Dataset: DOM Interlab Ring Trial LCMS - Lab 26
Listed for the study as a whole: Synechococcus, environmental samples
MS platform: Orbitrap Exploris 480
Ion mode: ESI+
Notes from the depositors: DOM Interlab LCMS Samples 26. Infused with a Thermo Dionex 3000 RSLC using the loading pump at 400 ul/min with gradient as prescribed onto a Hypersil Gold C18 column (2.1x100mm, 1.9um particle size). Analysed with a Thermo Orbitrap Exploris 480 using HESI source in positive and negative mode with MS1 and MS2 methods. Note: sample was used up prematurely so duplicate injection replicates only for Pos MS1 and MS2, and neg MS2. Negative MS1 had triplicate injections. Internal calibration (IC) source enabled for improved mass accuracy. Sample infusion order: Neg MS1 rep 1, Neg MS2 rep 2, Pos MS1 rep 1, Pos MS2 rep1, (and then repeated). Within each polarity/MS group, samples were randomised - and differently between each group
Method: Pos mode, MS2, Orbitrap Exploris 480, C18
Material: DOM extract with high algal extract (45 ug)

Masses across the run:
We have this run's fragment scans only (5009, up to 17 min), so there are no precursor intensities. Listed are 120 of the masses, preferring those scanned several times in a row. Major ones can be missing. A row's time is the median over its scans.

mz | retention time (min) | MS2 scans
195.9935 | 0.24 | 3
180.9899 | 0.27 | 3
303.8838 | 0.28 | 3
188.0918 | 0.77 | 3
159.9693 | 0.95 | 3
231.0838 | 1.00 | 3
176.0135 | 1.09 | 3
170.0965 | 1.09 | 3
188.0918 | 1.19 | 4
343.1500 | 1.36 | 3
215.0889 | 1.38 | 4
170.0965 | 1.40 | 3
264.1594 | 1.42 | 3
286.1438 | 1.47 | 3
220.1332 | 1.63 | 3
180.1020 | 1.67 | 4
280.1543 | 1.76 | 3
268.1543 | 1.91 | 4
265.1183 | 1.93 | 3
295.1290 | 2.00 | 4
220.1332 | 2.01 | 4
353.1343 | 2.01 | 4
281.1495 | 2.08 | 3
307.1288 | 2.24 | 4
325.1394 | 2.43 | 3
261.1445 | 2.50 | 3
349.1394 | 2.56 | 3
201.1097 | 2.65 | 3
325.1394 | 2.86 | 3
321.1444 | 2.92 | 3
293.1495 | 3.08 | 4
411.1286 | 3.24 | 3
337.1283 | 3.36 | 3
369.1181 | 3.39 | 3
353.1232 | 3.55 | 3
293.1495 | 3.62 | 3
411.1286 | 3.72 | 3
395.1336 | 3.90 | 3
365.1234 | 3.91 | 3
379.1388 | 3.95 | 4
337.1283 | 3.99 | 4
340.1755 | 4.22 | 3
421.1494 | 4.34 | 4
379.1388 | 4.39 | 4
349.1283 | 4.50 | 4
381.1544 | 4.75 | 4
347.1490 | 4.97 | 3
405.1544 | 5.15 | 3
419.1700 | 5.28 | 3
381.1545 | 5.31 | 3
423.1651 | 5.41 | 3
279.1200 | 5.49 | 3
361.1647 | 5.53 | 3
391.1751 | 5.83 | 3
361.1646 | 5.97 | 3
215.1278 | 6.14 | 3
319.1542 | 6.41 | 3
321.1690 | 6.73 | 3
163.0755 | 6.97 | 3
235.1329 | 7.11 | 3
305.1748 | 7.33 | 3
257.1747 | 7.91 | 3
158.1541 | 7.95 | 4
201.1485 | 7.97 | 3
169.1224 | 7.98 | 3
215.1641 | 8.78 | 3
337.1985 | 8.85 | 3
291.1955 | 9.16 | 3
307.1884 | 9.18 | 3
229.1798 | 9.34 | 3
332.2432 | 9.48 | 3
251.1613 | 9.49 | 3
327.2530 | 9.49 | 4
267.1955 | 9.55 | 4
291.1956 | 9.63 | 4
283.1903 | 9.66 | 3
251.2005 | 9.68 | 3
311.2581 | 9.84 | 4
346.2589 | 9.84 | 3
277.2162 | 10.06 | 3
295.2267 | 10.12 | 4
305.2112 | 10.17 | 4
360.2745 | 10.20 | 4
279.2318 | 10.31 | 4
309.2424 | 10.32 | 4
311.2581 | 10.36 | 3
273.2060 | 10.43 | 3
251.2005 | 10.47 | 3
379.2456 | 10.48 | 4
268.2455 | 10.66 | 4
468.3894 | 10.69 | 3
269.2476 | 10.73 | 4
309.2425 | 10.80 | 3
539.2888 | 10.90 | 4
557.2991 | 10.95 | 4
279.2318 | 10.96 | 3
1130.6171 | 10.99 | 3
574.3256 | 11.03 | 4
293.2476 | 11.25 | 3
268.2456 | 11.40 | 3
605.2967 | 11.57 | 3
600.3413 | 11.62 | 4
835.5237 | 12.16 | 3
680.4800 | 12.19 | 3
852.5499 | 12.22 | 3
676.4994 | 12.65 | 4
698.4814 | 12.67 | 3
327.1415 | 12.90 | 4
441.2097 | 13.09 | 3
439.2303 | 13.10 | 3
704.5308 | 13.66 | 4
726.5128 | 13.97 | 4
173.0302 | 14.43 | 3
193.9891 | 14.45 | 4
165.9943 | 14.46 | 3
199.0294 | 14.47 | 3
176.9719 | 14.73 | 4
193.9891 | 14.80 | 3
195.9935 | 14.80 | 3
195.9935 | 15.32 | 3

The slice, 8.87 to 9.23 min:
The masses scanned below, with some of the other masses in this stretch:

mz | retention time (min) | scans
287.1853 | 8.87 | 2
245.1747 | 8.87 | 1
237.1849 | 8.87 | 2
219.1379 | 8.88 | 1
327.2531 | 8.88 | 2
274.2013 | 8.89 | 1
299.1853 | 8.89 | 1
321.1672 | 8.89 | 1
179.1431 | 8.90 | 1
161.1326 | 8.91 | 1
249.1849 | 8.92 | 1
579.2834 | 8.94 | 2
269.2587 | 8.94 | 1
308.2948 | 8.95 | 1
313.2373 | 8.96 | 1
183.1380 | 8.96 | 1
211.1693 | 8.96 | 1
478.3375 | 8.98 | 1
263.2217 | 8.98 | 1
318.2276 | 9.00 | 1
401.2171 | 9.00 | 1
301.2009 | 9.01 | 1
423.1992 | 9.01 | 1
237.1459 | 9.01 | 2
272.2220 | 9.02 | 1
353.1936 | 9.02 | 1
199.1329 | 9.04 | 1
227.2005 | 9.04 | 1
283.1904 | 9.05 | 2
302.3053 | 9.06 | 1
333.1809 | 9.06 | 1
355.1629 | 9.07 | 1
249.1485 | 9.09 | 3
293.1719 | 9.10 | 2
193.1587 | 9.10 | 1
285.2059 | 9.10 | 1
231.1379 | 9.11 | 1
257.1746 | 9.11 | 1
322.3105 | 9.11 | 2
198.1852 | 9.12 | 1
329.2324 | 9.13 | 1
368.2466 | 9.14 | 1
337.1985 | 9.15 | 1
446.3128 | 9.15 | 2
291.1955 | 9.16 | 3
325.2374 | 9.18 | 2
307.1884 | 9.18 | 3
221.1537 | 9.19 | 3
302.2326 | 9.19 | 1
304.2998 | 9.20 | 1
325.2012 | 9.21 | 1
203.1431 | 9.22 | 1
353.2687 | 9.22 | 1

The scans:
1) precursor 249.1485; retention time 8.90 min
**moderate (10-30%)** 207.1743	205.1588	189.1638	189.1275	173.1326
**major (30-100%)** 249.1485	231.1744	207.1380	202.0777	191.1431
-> Ion formula C15H21O3+; adduct and structure open.
Peaks:
- 173.1326: C13H17+ loss of C2H4O3
- 189.1275: C13H17O+ loss of C2H4O2
- 191.1431: C13H19O+ loss of C2H2O2
- 205.1588: C14H21O+ loss of CO2
- 207.1380: C13H19O2+ loss of C2H2O
- 249.1485: C15H21O3+ precursor

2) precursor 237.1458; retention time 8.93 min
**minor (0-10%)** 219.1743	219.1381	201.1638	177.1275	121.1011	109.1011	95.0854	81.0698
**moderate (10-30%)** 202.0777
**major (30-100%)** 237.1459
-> Likely formula C12H22O3 ([M+Na]+, ion C12H22NaO3+). Another ion of the same compound would help confirm this.
Peaks:
- 81.0698: C6H9+ loss of C6H13NaO3
- 95.0854: C7H11+ loss of C5H11NaO3
- 109.1011: C8H13+ loss of C4H9NaO3
- 177.1275: C12H17O+
- 237.1459: C12H22NaO3+ precursor

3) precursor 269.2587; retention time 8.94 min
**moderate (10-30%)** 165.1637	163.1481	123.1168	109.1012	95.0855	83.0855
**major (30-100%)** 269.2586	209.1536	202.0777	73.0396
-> Tentative composition C16H33N2O+.
Peaks:
- 73.0396: C2H5N2O+ loss of C14H28
- 83.0855: C6H11+ loss of C10H22N2O
- 95.0855: C7H11+ loss of C9H22N2O
- 109.1012: C8H13+ loss of C8H20N2O
- 123.1168: C9H15+ loss of C7H18N2O
- 165.1637: C12H21+ loss of C4H12N2O
- 269.2586: C16H33N2O+ precursor

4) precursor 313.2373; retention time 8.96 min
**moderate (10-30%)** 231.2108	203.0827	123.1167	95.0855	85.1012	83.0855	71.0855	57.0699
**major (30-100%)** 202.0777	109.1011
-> Likely formula C18H32O4 ([M+H]+, ion C18H33O4+).
Peaks:
- 57.0699: C4H9+
- 71.0855: C5H11+
- 83.0855: C6H11+
- 85.1012: C6H13+
- 95.0855: C7H11+
- 109.1011: C8H13+
- 123.1167: C9H15+ loss of C9H18O4
- 231.2108: C17H27+

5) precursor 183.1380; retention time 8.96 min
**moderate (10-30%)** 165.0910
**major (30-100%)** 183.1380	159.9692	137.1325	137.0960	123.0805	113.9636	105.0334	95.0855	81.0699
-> Likely formula C11H18O2 ([M+H]+, ion C11H19O2+).
Peaks:
- 81.0699: C6H9+ loss of C5H10O2
- 95.0855: C7H11+ loss of C4H8O2
- 137.0960: C9H13O+ loss of C2H6O
- 137.1325: C10H17+ loss of CH2O2
- 183.1380: C11H19O2+ precursor

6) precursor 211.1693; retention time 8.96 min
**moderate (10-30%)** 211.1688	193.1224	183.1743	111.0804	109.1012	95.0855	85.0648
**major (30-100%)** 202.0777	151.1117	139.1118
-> Ion formula C13H23O2+; adduct and structure open.
Peaks:
- 85.0648: C5H9O+ loss of C8H14O
- 95.0855: C7H11+ loss of C6H12O2
- 109.1012: C8H13+ loss of C5H10O2
- 111.0804: C7H11O+ loss of C6H12O
- 139.1118: C9H15O+ loss of C4H8O
- 151.1117: C10H15O+ loss of C3H8O
- 183.1743: C12H23O+ loss of CO
- 211.1688: C13H23O2+ precursor

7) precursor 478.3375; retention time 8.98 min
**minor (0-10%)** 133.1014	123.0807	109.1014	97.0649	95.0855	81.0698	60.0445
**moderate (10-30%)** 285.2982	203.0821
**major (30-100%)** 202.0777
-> Fragments with one fitting formula: 133.1014 C10H13+, 109.1014 C8H13+, 97.0649 C6H9O+, 95.0855 C7H11+, 81.0698 C6H9+, 60.0445 C2H6NO+.

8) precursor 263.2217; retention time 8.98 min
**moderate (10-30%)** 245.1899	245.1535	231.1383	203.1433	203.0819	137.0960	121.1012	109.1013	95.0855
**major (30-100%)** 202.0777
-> Tentative composition C14H31O4+. This spectrum alone may not be enough to confirm it.

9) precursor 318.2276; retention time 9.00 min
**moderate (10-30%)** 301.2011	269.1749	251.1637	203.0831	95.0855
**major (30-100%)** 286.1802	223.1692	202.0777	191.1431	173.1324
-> Tentative composition C16H32NO5+.
Peaks:
- 95.0855: C7H11+
- 173.1324: C13H17+
- 191.1431: C13H19O+
- 223.1692: C14H23O2+
- 251.1637: C15H23O3+
- 269.1749: C15H25O4+
- 301.2011: C16H29O5+ loss of NH3

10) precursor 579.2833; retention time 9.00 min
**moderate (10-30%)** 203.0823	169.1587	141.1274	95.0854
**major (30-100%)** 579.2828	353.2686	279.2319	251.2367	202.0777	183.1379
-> Ranked ion formulas (unconfirmed): C27H47O11S+, score 0.87. Top candidate: [M+H]+ of C27H46O11S. If C27H47O11S+: fragment formulas: 353.2686 C21H37O4+, 279.2319 C18H31O2+, 251.2367 C17H31O+, 183.1379 C11H19O2+, 169.1587 C11H21O+, 141.1274 C9H17O+, 95.0854 C7H11+.

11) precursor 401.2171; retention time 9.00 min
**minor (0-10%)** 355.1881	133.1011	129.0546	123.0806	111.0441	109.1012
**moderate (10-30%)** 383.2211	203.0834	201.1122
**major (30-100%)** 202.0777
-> Tentative composition C20H33O8+.
Peaks:
- 109.1012: C8H13+
- 111.0441: C6H7O2+
- 129.0546: C6H9O3+
- 133.1011: C10H13+
- 201.1122: C10H17O4+
Possible structures for C20H32O8 [M+H]+ (probability):
- 43% (AA-BD)2 cylic, O=C1CCCCC(=O)OCCCCOC(=O)CCCCC(=O)OCCCCO1
- 57% something else

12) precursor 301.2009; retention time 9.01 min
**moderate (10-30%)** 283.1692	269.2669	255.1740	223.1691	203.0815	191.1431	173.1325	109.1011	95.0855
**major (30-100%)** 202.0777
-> Ion formula C16H29O5+; adduct and structure open. This scan alone may not settle the call.

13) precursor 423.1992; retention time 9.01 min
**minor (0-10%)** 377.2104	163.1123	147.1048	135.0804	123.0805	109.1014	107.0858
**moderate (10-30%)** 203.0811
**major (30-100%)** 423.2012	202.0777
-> Tentative composition C20H32NaO8+. This spectrum alone may not be enough to confirm it.
Peaks:
- 107.0858: C8H11+
- 109.1014: C8H13+
- 135.0804: C9H11O+
- 163.1123: C11H15O+
- 423.2012: C20H32NaO8+ precursor

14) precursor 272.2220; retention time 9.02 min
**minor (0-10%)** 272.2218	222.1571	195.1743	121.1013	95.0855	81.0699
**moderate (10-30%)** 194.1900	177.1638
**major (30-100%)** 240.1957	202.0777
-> Likely formula C15H29NO3 ([M+H]+, ion C15H30NO3+).
Peaks:
- 81.0699: C6H9+ loss of C9H21NO3
- 95.0855: C7H11+ loss of C8H19NO3
- 177.1638: C13H21+
- 194.1900: C13H24N+ loss of C2H6O3
- 195.1743: C13H23O+ loss of C2H7NO2
- 240.1957: C14H26NO2+ loss of CH4O
- 272.2218: C15H30NO3+ precursor

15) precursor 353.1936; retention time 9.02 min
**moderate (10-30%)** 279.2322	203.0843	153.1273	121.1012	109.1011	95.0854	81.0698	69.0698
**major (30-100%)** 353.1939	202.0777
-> Tentative composition C17H30NaO6+. Another ion of the same compound would help confirm this.
Peaks:
- 69.0698: C5H9+
- 81.0698: C6H9+
- 95.0854: C7H11+
- 109.1011: C8H13+
- 153.1273: C10H17O+
- 353.1939: C17H30NaO6+ precursor

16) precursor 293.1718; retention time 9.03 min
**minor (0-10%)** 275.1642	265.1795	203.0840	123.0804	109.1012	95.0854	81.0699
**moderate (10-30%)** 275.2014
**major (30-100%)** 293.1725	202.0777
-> Tentative composition C15H26NaO4+. This spectrum alone may not be enough to confirm it.
Peaks:
- 81.0699: C6H9+
- 95.0854: C7H11+ loss of C8H15NaO4
- 109.1012: C8H13+ loss of C7H13NaO4
- 293.1725: C15H26NaO4+ precursor

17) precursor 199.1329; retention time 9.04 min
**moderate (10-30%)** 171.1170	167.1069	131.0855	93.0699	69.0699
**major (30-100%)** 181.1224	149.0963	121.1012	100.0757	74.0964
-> Likely formula C11H18O3 ([M+H]+, ion C11H19O3+).
Peaks:
- 69.0699: C5H9+ loss of C6H10O3
- 93.0699: C7H9+ loss of C4H10O3
- 131.0855: C10H11+
- 149.0963: C10H13O+
- 167.1069: C10H15O2+ loss of CH4O
- 181.1224: C11H17O2+ loss of H2O

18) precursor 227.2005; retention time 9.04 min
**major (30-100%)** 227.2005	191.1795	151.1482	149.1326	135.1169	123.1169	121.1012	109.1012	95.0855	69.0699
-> Likely formula C14H26O2 ([M+H]+, ion C14H27O2+).
Peaks:
- 69.0699: C5H9+ loss of C9H18O2
- 95.0855: C7H11+ loss of C7H16O2
- 109.1012: C8H13+ loss of C6H14O2
- 123.1169: C9H15+ loss of C5H12O2
- 149.1326: C11H17+
- 151.1482: C11H19+ loss of C3H8O2
- 191.1795: C14H23+ loss of 2 H2O
- 227.2005: C14H27O2+ precursor

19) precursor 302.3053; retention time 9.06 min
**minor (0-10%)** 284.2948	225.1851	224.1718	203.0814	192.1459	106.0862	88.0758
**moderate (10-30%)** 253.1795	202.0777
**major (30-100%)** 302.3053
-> Tentative composition C18H40NO2+.

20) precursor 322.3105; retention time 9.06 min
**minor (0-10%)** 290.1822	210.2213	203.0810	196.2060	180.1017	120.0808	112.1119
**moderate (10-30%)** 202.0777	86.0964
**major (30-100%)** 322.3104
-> Tentative composition C21H40NO+.
Peaks:
- 86.0964: C5H12N+
- 112.1119: C7H14N+
- 120.0808: C8H10N+
- 196.2060: C13H26N+ loss of C8H14O
- 210.2213: C14H28N+ loss of C7H12O
- 322.3104: C21H40NO+ precursor

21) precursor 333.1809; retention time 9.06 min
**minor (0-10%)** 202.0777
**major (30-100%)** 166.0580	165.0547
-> [M+H]+ of C18H24N2O4: Isoxaben, CCC(C)(CC)c1cc(NC(=O)c2c(OC)cccc2OC)on1.
Peaks:
- 165.0547: C9H9O3+ from *C(=O)c1c(OC)cccc1OC
Possible structures for C18H24N2O4 [M+H]+ (probability):
- 94% Isoxaben, CCC(C)(CC)c1cc(NC(=O)c2c(OC)cccc2OC)on1
- 6% something else

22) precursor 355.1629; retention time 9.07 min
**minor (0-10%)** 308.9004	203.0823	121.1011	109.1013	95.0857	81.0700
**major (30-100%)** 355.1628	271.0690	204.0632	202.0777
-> Elutes with scan 21, and the two masses fit one molecule, C18H24N2O4, as [M+H]+ there and [M+Na]+ here. Likely Isoxaben, CCC(C)(CC)c1cc(NC(=O)c2c(OC)cccc2OC)on1 (C18H24N2O4, [M+Na]+). Class: Benzene and substituted derivatives.
Peaks:
- 81.0700: C6H9+
- 95.0857: C7H11+
- 109.1013: C8H13+
- 204.0632: C9H11NNaO3+ loss of C9H13NO
- 271.0690: C12H12N2NaO4+ loss of C6H12
- 355.1628: C18H24N2NaO4+ precursor
Possible structures for C18H24N2O4 [M+Na]+ (probability):
- 72% Isoxaben, CCC(C)(CC)c1cc(NC(=O)c2c(OC)cccc2OC)on1
- 3% 10-(2-cyanoprop-2-enoyloxy)decyl 2-cyanoprop-2-enoate, C=C(C#N)C(=O)OCCCCCCCCCCOC(=O)C(=C)C#N
- 25% something else

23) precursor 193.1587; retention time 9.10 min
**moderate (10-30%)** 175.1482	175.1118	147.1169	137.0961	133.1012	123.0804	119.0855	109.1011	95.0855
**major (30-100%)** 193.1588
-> Ion formula C13H21O+; adduct and structure open.
Peaks:
- 95.0855: C7H11+ loss of C6H10O
- 109.1011: C8H13+ loss of C5H8O
- 119.0855: C9H11+ loss of C4H10O
- 133.1012: C10H13+ loss of C3H8O
- 137.0961: C9H13O+ loss of C4H8
- 147.1169: C11H15+ loss of C2H6O
- 175.1482: C13H19+ loss of H2O
- 193.1588: C13H21O+ precursor

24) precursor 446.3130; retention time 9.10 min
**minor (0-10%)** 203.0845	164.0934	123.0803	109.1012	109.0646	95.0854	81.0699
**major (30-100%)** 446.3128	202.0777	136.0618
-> Fragments with one fitting formula: 136.0618 C5H6N5+. Often a marker: 136.0618 (protonated adenine); isomers are possible. Ranked ion formulas (unconfirmed): C24H40N5O3+, score 0.40.

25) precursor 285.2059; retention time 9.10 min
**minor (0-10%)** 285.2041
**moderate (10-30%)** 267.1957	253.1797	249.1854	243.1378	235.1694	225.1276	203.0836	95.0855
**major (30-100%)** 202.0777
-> Tentative composition C16H29O4+. This scan alone may not settle the call.

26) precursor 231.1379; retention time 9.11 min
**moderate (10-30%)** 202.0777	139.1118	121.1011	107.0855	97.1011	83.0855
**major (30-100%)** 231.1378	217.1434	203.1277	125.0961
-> Ion formula C15H19O2+; adduct and structure open.
Peaks:
- 83.0855: C6H11+ loss of C9H8O2
- 97.1011: C7H13+ loss of C8H6O2
- 107.0855: C8H11+ loss of C7H8O2
- 125.0961: C8H13O+ loss of C7H6O
- 139.1118: C9H15O+ loss of C6H4O
- 231.1378: C15H19O2+ precursor

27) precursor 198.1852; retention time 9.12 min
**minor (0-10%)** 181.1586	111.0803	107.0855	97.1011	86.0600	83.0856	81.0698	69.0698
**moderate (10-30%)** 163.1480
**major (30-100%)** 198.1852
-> Ion formula C12H24NO+; adduct and structure open.
Peaks:
- 69.0698: C5H9+ loss of C7H15NO
- 81.0698: C6H9+ loss of C6H15NO
- 83.0856: C6H11+ loss of C6H13NO
- 86.0600: C4H8NO+ loss of C8H16
- 97.1011: C7H13+ loss of C5H11NO
- 107.0855: C8H11+
- 111.0803: C7H11O+ loss of C5H13N
- 163.1480: C12H19+ loss of H2O + NH3
- 181.1586: C12H21O+ loss of NH3
- 198.1852: C12H24NO+ precursor

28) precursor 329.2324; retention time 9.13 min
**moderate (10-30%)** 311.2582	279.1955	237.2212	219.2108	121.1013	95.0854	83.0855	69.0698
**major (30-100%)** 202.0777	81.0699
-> Tentative composition C18H33O5+.
Peaks:
- 69.0698: C5H9+
- 81.0699: C6H9+
- 83.0855: C6H11+
- 95.0854: C7H11+
- 219.2108: C16H27+ loss of C2H6O5
- 237.2212: C16H29O+ loss of C2H4O4
- 279.1955: C17H27O3+

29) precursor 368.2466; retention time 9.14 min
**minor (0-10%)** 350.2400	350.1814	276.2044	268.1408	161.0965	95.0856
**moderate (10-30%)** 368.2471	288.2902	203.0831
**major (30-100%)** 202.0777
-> Precursor loses SO3 to 288.2902. Fragments with one fitting formula: 95.0856 C7H11+. Ranked ion formulas (unconfirmed): C17H38NO5S+, score 0.25.

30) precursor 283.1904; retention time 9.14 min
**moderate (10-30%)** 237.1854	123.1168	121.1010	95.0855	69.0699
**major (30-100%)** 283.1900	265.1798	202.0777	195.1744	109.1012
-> Likely formula C16H26O4 ([M+H]+, ion C16H27O4+).
Peaks:
- 69.0699: C5H9+
- 95.0855: C7H11+ loss of C9H16O4
- 109.1012: C8H13+ loss of C8H14O4
- 123.1168: C9H15+ loss of C7H12O4
- 195.1744: C13H23O+ loss of C3H4O3
- 237.1854: C15H25O2+ loss of CH2O2
- 265.1798: C16H25O3+ loss of H2O
- 283.1900: C16H27O4+ precursor

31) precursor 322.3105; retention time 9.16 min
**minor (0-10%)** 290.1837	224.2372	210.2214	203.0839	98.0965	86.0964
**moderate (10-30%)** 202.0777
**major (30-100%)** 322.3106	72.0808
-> Likely formula C21H39NO ([M+H]+, ion C21H40NO+).
Peaks:
- 72.0808: C4H10N+
- 98.0965: C6H12N+
- 210.2214: C14H28N+ loss of C7H12O
- 322.3106: C21H40NO+ precursor

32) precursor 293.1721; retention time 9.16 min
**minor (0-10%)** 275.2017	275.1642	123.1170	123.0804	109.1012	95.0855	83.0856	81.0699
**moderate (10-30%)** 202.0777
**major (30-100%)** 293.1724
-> Likely formula C15H26O4 ([M+Na]+, ion C15H26NaO4+). Another ion of the same compound would help confirm this.
Peaks:
- 81.0699: C6H9+
- 83.0856: C6H11+
- 95.0855: C7H11+ loss of C8H15NaO4
- 109.1012: C8H13+ loss of C7H13NaO4
- 123.1170: C9H15+ loss of C6H11NaO4
- 293.1724: C15H26NaO4+ precursor

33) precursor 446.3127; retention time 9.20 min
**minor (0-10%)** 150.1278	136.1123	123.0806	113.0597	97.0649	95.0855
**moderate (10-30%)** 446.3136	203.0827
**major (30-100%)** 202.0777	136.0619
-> Fragments with one fitting formula: 136.0619 C5H6N5+, 97.0649 C6H9O+. Often a marker: 136.0619 (protonated adenine); isomers are possible. Ranked ion formulas (unconfirmed): C24H40N5O3+, score 0.20.

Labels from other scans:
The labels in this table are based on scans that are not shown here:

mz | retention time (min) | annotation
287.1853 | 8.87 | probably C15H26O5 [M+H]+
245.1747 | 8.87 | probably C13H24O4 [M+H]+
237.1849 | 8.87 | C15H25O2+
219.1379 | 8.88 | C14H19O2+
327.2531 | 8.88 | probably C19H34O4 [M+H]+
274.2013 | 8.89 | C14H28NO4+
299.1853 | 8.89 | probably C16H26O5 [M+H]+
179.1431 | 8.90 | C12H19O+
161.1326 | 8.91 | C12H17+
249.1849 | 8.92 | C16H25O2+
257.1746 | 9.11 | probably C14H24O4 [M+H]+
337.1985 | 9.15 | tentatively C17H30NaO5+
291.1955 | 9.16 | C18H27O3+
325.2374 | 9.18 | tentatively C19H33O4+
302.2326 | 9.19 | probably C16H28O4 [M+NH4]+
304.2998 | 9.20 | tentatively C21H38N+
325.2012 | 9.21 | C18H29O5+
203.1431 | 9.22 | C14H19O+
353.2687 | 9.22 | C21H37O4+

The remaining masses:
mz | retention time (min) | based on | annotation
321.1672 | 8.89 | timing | probably [M+Na]+ of the molecule that gives 299.1853 (C16H26O5)
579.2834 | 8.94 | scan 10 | unassigned
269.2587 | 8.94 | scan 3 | tentatively C16H33N2O+
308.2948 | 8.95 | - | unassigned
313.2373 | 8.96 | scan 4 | probably C18H32O4 [M+H]+
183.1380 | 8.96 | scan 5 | probably C11H18O2 [M+H]+
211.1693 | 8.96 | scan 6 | C13H23O2+
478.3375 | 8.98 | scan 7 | unassigned
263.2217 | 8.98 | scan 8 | tentatively C14H31O4+
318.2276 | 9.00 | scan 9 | tentatively C16H32NO5+
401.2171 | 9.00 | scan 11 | tentatively C20H33O8+
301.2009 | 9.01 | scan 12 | probably C16H29O5+
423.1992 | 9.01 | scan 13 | tentatively C20H32NaO8+
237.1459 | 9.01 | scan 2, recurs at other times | probably C12H22O3 [M+Na]+ (perhaps background, or a peak's tail)
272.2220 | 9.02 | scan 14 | probably C15H29NO3 [M+H]+
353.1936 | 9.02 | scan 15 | tentatively C17H30NaO6+
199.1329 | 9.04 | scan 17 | probably C11H18O3 [M+H]+
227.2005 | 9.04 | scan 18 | probably C14H26O2 [M+H]+
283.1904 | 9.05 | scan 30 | probably C16H26O4 [M+H]+
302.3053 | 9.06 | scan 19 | tentatively C18H40NO2+
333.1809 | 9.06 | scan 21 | Isoxaben, C18H24N2O4 [M+H]+
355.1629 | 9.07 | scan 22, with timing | probably [M+Na]+ of the molecule that gives 333.1809 (Isoxaben)
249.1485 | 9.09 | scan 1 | C15H21O3+
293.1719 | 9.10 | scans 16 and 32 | probably C15H26O4 [M+Na]+
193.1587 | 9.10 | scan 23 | C13H21O+
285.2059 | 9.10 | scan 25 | tentatively C16H29O4+
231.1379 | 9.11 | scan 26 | C15H19O2+
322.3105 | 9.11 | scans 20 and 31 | probably C21H39NO [M+H]+
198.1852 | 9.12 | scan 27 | C12H24NO+
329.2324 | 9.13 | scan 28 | tentatively C18H33O5+
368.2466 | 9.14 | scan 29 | unassigned
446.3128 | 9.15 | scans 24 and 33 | unassigned
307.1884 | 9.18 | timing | probably [M+Na]+ of the molecule that gives 302.2326 (C16H28O4)
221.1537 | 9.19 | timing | probably [M+H-2H2O]+ of the molecule that gives 257.1746 (C14H24O4)

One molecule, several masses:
- At 8.89 min, 2 masses probably come from one molecule, C16H26O5: 299.1853 [M+H]+ and 321.1672 [M+Na]+.
- At 9.06 min, 2 masses probably come from one molecule, Isoxaben (C18H24N2O4): 333.1809 [M+H]+ and 355.1629 [M+Na]+.
- At 9.11 min, 2 masses probably come from one molecule, C14H24O4: 257.1746 [M+H]+ and 221.1537 [M+H-2H2O]+.
- At 9.19 min, 2 masses probably come from one molecule, C16H28O4: 302.2326 [M+NH4]+ and 307.1884 [M+Na]+.